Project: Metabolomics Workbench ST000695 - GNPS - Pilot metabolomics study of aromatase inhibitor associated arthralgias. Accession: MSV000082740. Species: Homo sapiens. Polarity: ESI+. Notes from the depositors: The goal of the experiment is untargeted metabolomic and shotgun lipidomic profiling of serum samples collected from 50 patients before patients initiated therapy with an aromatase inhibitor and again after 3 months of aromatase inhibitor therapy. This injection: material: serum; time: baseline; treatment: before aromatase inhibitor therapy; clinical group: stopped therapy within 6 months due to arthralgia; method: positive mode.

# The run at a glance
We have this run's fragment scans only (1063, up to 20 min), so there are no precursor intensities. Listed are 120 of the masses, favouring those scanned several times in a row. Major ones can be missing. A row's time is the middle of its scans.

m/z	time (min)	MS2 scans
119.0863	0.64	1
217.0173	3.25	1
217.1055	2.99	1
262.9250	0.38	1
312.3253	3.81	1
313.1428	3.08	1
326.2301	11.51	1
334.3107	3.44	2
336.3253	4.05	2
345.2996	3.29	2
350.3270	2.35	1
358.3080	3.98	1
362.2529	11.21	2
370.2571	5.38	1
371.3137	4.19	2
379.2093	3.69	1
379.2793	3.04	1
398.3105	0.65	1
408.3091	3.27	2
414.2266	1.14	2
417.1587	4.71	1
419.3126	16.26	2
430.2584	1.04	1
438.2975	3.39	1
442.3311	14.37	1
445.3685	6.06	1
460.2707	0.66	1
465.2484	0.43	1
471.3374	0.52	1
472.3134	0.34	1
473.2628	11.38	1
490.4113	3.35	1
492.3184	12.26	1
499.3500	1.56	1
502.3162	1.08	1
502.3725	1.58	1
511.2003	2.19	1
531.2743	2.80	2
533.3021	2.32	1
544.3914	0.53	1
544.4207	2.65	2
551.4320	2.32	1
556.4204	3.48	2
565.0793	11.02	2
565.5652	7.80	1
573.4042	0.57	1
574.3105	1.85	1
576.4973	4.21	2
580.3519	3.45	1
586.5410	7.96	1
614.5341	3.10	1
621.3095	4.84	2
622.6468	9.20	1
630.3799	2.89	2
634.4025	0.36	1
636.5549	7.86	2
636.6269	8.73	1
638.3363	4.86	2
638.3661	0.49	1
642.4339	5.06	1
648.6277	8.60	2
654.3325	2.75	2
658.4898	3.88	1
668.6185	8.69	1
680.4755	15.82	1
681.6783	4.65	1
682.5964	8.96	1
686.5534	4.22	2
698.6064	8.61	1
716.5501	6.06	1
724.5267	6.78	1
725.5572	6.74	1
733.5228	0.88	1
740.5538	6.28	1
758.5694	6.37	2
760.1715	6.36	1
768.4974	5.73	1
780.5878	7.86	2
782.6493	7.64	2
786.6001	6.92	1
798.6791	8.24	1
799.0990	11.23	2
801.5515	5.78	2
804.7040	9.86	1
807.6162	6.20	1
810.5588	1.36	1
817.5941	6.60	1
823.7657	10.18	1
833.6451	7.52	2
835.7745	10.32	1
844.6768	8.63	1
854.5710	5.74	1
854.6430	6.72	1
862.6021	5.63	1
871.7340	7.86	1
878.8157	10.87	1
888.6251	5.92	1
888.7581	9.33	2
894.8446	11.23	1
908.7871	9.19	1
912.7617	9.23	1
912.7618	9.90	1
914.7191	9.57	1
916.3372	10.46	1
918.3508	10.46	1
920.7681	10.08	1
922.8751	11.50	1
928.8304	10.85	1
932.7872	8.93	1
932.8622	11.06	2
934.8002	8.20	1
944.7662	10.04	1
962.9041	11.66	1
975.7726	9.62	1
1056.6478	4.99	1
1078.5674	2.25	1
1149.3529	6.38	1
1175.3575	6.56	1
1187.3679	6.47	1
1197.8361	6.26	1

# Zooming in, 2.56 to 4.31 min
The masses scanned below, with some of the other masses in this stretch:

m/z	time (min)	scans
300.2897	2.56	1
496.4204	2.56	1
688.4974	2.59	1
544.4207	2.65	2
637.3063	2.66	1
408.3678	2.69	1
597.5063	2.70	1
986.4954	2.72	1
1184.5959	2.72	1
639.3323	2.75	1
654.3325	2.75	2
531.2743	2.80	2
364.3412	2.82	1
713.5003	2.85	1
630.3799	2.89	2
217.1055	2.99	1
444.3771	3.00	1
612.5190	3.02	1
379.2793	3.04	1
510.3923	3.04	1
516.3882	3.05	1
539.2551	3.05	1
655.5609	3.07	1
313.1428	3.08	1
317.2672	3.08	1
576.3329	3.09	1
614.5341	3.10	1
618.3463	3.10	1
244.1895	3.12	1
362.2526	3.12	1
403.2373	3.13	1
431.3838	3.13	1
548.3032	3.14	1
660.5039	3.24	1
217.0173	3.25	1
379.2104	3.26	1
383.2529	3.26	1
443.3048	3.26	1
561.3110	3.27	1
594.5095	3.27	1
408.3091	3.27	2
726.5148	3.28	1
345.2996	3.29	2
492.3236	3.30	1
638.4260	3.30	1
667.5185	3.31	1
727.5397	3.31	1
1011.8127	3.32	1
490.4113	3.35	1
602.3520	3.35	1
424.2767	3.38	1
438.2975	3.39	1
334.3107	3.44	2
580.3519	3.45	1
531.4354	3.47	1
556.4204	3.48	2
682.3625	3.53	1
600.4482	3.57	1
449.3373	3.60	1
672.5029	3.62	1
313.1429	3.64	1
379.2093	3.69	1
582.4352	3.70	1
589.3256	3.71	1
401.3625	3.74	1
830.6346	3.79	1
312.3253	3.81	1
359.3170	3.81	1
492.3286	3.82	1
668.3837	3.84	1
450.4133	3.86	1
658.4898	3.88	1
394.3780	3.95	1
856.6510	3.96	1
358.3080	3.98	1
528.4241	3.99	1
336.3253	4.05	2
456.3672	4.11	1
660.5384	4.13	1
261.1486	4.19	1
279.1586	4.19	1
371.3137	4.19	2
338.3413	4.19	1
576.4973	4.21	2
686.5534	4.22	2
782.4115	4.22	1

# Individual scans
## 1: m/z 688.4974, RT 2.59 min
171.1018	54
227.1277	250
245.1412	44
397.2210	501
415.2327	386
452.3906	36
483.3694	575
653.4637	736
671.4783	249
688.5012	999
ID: Tentative composition C37H70NO10+.
Assigned peaks: 171.1018: C9H15O3+; 227.1277: C12H19O4+; 415.2327: C21H35O8+; 483.3694: C28H51O6+; 653.4637: C37H65O9+; 671.4783: C37H67O10+; 688.5012: precursor

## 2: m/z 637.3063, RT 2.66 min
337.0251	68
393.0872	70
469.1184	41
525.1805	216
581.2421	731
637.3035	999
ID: Tentative composition C33H51O8P2+. Another ion of the same compound would help confirm this.
Assigned peaks: 393.0872: C15H23O8P2+; 469.1184: C21H27O8P2+; 525.1805: C25H35O8P2+; 581.2421: C29H43O8P2+; 637.3035: precursor

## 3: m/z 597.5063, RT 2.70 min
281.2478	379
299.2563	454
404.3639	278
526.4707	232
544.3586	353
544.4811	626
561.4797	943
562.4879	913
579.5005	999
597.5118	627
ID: Tentative composition C36H69O6+.

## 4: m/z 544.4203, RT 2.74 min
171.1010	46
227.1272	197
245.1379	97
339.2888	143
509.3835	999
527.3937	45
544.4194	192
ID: Tentative composition C30H58NO7+.
Assigned peaks: 171.1010: C9H15O3+; 227.1272: C12H19O4+; 245.1379: C12H21O5+; 339.2888: C21H39O3+; 509.3835: C30H53O6+; 527.3937: C30H55O7+; 544.4194: precursor

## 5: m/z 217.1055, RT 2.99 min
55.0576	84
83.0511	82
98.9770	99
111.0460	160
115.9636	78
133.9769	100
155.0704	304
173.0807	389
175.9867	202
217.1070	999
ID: Likely Lactone G (AA-DEG), O=C1CCCCC(=O)OCCOCCO1 or a close isomer (C10H16O5, [M+H]+).

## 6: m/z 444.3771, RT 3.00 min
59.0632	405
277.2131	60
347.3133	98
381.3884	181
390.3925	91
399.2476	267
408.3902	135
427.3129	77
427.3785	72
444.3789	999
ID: No annotation.

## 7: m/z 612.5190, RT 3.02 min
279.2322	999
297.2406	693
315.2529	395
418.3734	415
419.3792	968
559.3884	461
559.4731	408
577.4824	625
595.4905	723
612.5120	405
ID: Tentative composition C36H70NO6+.
Assigned peaks: 279.2322: C18H31O2+; 315.2529: C18H35O4+; 419.3792: C27H49NO2+•; 559.4731: C36H63O4+; 577.4824: C36H65O5+; 595.4905: C36H67O6+

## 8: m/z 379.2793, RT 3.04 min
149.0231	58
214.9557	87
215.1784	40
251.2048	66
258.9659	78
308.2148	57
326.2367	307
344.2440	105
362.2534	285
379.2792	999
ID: Ion C18H39N2O6+, likely [M+NH4]+ of C18H35NO6; structure open.

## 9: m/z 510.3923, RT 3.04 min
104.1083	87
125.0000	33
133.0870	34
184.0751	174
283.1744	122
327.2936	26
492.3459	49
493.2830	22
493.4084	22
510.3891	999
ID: Ion formula C26H57NO6P+; adduct and structure open.

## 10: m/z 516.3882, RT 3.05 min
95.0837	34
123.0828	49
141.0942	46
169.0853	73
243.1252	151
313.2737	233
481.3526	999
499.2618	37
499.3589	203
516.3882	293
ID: Tentative composition C28H54NO7+.
Assigned peaks: 169.0853: C9H13O3+; 243.1252: C15H17NO2+•; 313.2737: C19H37O3+; 481.3526: C28H49O6+; 516.3882: precursor

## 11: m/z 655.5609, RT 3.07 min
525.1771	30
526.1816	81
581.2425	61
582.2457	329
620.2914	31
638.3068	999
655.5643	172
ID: Ion formula C38H75N2O6+; adduct and structure open. Another ion of the same compound would help confirm this. Much of the strong signal is not assigned to this ion.

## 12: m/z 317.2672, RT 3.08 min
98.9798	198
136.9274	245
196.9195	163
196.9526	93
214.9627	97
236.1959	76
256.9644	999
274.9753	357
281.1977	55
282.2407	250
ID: Ion formula C18H37O4+; adduct and structure open. A better scan would help confirm this. Much of the strong signal is not assigned to this ion.

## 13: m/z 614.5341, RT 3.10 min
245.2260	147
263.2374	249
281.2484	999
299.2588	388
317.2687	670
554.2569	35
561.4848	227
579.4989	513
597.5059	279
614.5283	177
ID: Ion C36H72NO6+, likely [M+NH4]+ of C36H68O6; structure open.
Assigned peaks: 245.2260: C18H29+; 263.2374: C18H31O+; 281.2484: C18H33O2+; 299.2588: C18H35O3+; 317.2687: C18H37O4+; 579.4989: C36H67O5+

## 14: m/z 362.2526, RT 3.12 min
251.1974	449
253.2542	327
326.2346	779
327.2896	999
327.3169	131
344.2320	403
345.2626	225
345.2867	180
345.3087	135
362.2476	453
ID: Precursor loses 2 H2O to 326.2346.

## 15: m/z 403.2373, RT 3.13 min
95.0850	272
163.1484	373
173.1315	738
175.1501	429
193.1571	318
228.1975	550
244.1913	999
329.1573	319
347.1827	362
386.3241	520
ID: Low-mass fragments fit 163.1484 C12H19+.

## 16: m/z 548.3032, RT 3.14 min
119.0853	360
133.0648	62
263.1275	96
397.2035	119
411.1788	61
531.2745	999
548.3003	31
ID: Ion C33H42NO6+, likely [M+NH4]+ of C33H38O6; structure open.
Assigned peaks: 119.0853: C9H11+; 133.0648: C9H9O+; 263.1275: C15H19O4+; 397.2035: C24H29O5+; 411.1788: C24H27O6+; 531.2745: C33H39O6+; 548.3003: precursor

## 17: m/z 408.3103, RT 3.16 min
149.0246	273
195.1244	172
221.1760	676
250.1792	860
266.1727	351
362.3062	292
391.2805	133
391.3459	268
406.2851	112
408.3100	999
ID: Ion formula C24H42NO4+; adduct and structure open. Class: Benzene and substituted derivatives. A better scan would help confirm this.
Assigned peaks: 149.0246: C8H5O3+; 221.1760: C11H25O4+; 250.1792: C15H24NO2+; 362.3062: C23H40NO2+; 408.3100: precursor

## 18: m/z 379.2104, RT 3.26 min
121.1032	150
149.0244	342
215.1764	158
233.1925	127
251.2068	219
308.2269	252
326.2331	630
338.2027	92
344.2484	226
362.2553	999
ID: Unassigned.

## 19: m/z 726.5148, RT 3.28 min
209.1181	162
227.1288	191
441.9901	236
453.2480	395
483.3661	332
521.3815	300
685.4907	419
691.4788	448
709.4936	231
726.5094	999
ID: Precursor loses NH3 to 709.4936, H2O + NH3 to 691.4788.

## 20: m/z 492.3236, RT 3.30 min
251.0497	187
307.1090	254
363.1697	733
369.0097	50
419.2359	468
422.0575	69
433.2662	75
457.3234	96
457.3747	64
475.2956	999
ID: Formula candidates: C30H42N3O3+ 0.15.

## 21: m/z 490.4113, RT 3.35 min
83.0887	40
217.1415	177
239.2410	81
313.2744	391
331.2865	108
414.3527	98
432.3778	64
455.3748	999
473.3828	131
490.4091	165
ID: Formula candidates: C27H56NO6+ 0.29. Precursor loses H2O + NH3 to 455.3748.

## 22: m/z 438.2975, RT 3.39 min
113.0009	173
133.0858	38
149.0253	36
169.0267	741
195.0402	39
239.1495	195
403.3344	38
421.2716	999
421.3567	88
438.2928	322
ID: Tentative composition C21H45NO6P+. This spectrum alone may not be enough to confirm it.
Assigned peaks: 113.0009: CH6O4P+; 169.0267: C4H10O5P+; 421.2716: C21H42O6P+

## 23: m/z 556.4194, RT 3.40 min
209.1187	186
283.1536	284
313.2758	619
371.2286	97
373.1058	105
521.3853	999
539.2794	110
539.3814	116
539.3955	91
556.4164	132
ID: Formula candidates: C31H58NO7+ 0.67. Assuming C31H58NO7+: assigned product ions: 539.3955 C31H55O7+, 521.3853 C31H53O6+, 313.2758 C19H37O3+, 283.1536 C15H23O5+, 209.1187 C12H17O3+. Precursor loses H2O + NH3 to 521.3853.

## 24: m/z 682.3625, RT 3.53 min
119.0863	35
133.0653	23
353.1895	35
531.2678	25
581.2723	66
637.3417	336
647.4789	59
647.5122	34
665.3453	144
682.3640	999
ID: Precursor loses CH3NO to 637.3417. Low-mass fragments fit 119.0863 C9H11+.

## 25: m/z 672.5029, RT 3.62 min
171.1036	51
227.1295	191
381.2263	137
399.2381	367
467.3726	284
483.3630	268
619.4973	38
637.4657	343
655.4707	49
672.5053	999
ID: Tentative composition C37H70NO9+.
Assigned peaks: 171.1036: C12H13N+•; 227.1295: C12H19O4+; 399.2381: C21H35O7+; 467.3726: C28H51O5+; 637.4657: C37H65O8+; 672.5053: precursor

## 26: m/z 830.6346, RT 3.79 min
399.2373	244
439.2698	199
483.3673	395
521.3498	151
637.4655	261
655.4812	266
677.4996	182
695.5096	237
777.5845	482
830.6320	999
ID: Tentative composition C46H88NO11+.
Assigned peaks: 399.2373: C21H35O7+; 439.2698: C24H39O7+; 483.3673: C28H51O6+; 655.4812: C37H67O9+; 777.5845: C46H81O9+; 830.6320: precursor

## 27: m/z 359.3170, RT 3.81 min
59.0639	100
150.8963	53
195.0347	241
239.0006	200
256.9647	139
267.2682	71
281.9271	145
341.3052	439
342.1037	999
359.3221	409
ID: Ion formula C21H43O4+; adduct and structure open. A better scan would help confirm this.

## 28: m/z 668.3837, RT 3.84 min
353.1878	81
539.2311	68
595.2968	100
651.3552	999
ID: Formula candidates: C44H50N3O3+ 0.18.

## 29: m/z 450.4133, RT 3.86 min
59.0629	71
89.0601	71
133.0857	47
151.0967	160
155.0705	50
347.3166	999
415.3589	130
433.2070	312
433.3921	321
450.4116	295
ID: Ion C25H56NO5+, likely [M+NH4]+ of C25H52O5; structure open.
Assigned peaks: 151.0967: C6H15O4+; 347.3166: C20H43O4+; 433.3921: C25H53O5+; 450.4116: precursor

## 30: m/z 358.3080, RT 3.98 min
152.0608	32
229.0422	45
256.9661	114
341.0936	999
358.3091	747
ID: Ion formula C22H41NNaO+; adduct and structure open. Another ion of the same compound would help confirm this. Much of the strong signal is not assigned to this ion.

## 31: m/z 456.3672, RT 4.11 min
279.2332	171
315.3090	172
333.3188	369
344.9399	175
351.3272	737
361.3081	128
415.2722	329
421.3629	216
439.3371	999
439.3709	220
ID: Ion formula C26H50NO5+; adduct and structure open. A better scan would help confirm this.

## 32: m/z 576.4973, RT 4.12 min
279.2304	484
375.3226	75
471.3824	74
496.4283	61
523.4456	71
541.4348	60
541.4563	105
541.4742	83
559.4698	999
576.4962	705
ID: Tentative composition C36H66NO4+. This spectrum alone may not be enough to confirm it.
Assigned peaks: 559.4698: C36H63O4+; 576.4962: precursor

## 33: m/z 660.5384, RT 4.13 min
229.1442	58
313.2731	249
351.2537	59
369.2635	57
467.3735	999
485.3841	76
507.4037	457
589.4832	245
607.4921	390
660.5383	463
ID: Ion formula C37H74NO8+; adduct and structure open. Much of the strong signal is not assigned to this ion.

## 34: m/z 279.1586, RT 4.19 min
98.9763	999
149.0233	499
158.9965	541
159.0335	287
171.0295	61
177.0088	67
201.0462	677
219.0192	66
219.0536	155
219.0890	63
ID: Tentative composition C16H23O4+. May be an in-source fragment. Much of the strong signal is not assigned to this ion.

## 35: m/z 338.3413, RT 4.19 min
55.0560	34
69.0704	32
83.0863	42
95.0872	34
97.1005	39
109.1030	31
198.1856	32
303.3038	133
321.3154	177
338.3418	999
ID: Tentatively the lipid FA 22:1 amide (C22H43NO, [M+H]+).
Assigned peaks: 69.0704: C5H9+; 83.0863: C6H11+; 97.1005: C7H13+; 198.1856: C12H24NO+; 303.3038: C22H39+; 321.3154: C22H41O+; 338.3418: precursor

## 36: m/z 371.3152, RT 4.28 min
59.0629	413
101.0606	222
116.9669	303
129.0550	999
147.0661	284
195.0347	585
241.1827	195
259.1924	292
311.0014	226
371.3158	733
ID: Ion C22H43O4+, likely [M+H]+ of C22H42O4; structure open.

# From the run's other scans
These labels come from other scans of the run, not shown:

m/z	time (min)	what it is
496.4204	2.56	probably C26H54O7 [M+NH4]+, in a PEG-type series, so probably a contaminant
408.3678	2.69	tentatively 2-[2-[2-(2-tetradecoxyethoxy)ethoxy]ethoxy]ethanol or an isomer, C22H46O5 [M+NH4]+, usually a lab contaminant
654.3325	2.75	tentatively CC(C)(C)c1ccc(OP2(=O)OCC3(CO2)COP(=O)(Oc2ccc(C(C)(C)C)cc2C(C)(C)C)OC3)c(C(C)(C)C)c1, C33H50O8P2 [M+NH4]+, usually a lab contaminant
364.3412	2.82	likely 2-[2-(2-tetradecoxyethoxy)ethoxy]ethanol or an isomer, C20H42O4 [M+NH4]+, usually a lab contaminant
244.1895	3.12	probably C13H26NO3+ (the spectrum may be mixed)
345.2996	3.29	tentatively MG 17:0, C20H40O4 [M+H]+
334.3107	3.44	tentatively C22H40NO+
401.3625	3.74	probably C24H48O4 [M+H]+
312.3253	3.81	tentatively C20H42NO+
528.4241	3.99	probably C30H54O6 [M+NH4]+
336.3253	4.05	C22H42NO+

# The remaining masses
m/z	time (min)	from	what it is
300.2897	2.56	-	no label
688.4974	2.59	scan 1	tentatively C37H70NO10+
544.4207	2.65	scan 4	tentatively C30H58NO7+
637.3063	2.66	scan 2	tentatively C33H51O8P2+
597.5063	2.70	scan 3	tentatively C36H69O6+
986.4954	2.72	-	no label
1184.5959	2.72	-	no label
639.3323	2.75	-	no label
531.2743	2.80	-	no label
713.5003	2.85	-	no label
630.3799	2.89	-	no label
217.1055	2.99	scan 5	likely Lactone G (AA-DEG) or an isomer, C10H16O5 [M+H]+, usually a lab contaminant
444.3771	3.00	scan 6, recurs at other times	no label (perhaps background, or a peak's tail)
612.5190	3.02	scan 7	tentatively C36H70NO6+
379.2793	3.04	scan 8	probably C18H35NO6 [M+NH4]+
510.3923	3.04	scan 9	probably C26H57NO6P+
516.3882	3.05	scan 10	tentatively C28H54NO7+
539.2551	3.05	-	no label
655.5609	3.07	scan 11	probably C38H75N2O6+ (the spectrum may be mixed)
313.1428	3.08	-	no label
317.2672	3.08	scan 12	probably C18H37O4+ (the spectrum may be mixed)
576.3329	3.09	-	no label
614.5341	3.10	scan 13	probably C36H68O6 [M+NH4]+
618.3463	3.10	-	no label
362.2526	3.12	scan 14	no label
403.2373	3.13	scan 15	no label
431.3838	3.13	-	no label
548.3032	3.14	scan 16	probably C33H38O6 [M+NH4]+
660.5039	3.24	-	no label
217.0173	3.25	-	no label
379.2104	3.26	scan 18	no label
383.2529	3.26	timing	probably [M+K]+ of the molecule that gives 345.2996 (tentatively MG 17:0)
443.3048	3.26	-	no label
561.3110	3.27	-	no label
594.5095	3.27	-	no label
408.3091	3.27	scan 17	probably C24H42NO4+
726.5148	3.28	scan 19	no label
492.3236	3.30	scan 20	no label
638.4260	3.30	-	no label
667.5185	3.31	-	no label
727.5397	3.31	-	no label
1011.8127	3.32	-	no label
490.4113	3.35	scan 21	no label
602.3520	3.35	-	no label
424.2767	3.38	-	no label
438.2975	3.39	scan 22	tentatively C21H45NO6P+
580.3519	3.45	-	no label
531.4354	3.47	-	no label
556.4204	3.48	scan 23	no label
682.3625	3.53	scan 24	no label
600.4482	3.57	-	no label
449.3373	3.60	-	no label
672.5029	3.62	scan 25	tentatively C37H70NO9+
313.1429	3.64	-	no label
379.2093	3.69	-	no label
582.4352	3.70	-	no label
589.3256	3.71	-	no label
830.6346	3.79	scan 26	tentatively C46H88NO11+
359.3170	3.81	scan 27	probably C21H43O4+
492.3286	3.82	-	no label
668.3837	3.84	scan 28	no label
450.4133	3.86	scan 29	probably C25H52O5 [M+NH4]+
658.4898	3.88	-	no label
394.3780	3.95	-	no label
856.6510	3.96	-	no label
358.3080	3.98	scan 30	probably C22H41NNaO+ (the spectrum may be mixed)
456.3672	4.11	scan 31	probably C26H50NO5+
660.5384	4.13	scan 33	probably C37H74NO8+ (the spectrum may be mixed)
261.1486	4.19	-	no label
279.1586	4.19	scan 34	tentatively C16H23O4+ (the spectrum may be mixed)
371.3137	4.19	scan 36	probably C22H42O4 [M+H]+
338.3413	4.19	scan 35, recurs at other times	tentatively FA 22:1 amide, C22H43NO [M+H]+, usually a lab contaminant (perhaps background, or a peak's tail)
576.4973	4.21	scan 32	tentatively C36H66NO4+
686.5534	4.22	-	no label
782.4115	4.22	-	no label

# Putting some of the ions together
- At 3.29 min, 2 masses probably come from one molecule, tentatively MG 17:0 (C20H40O4): 345.2996 [M+H]+ and 383.2529 [M+K]+.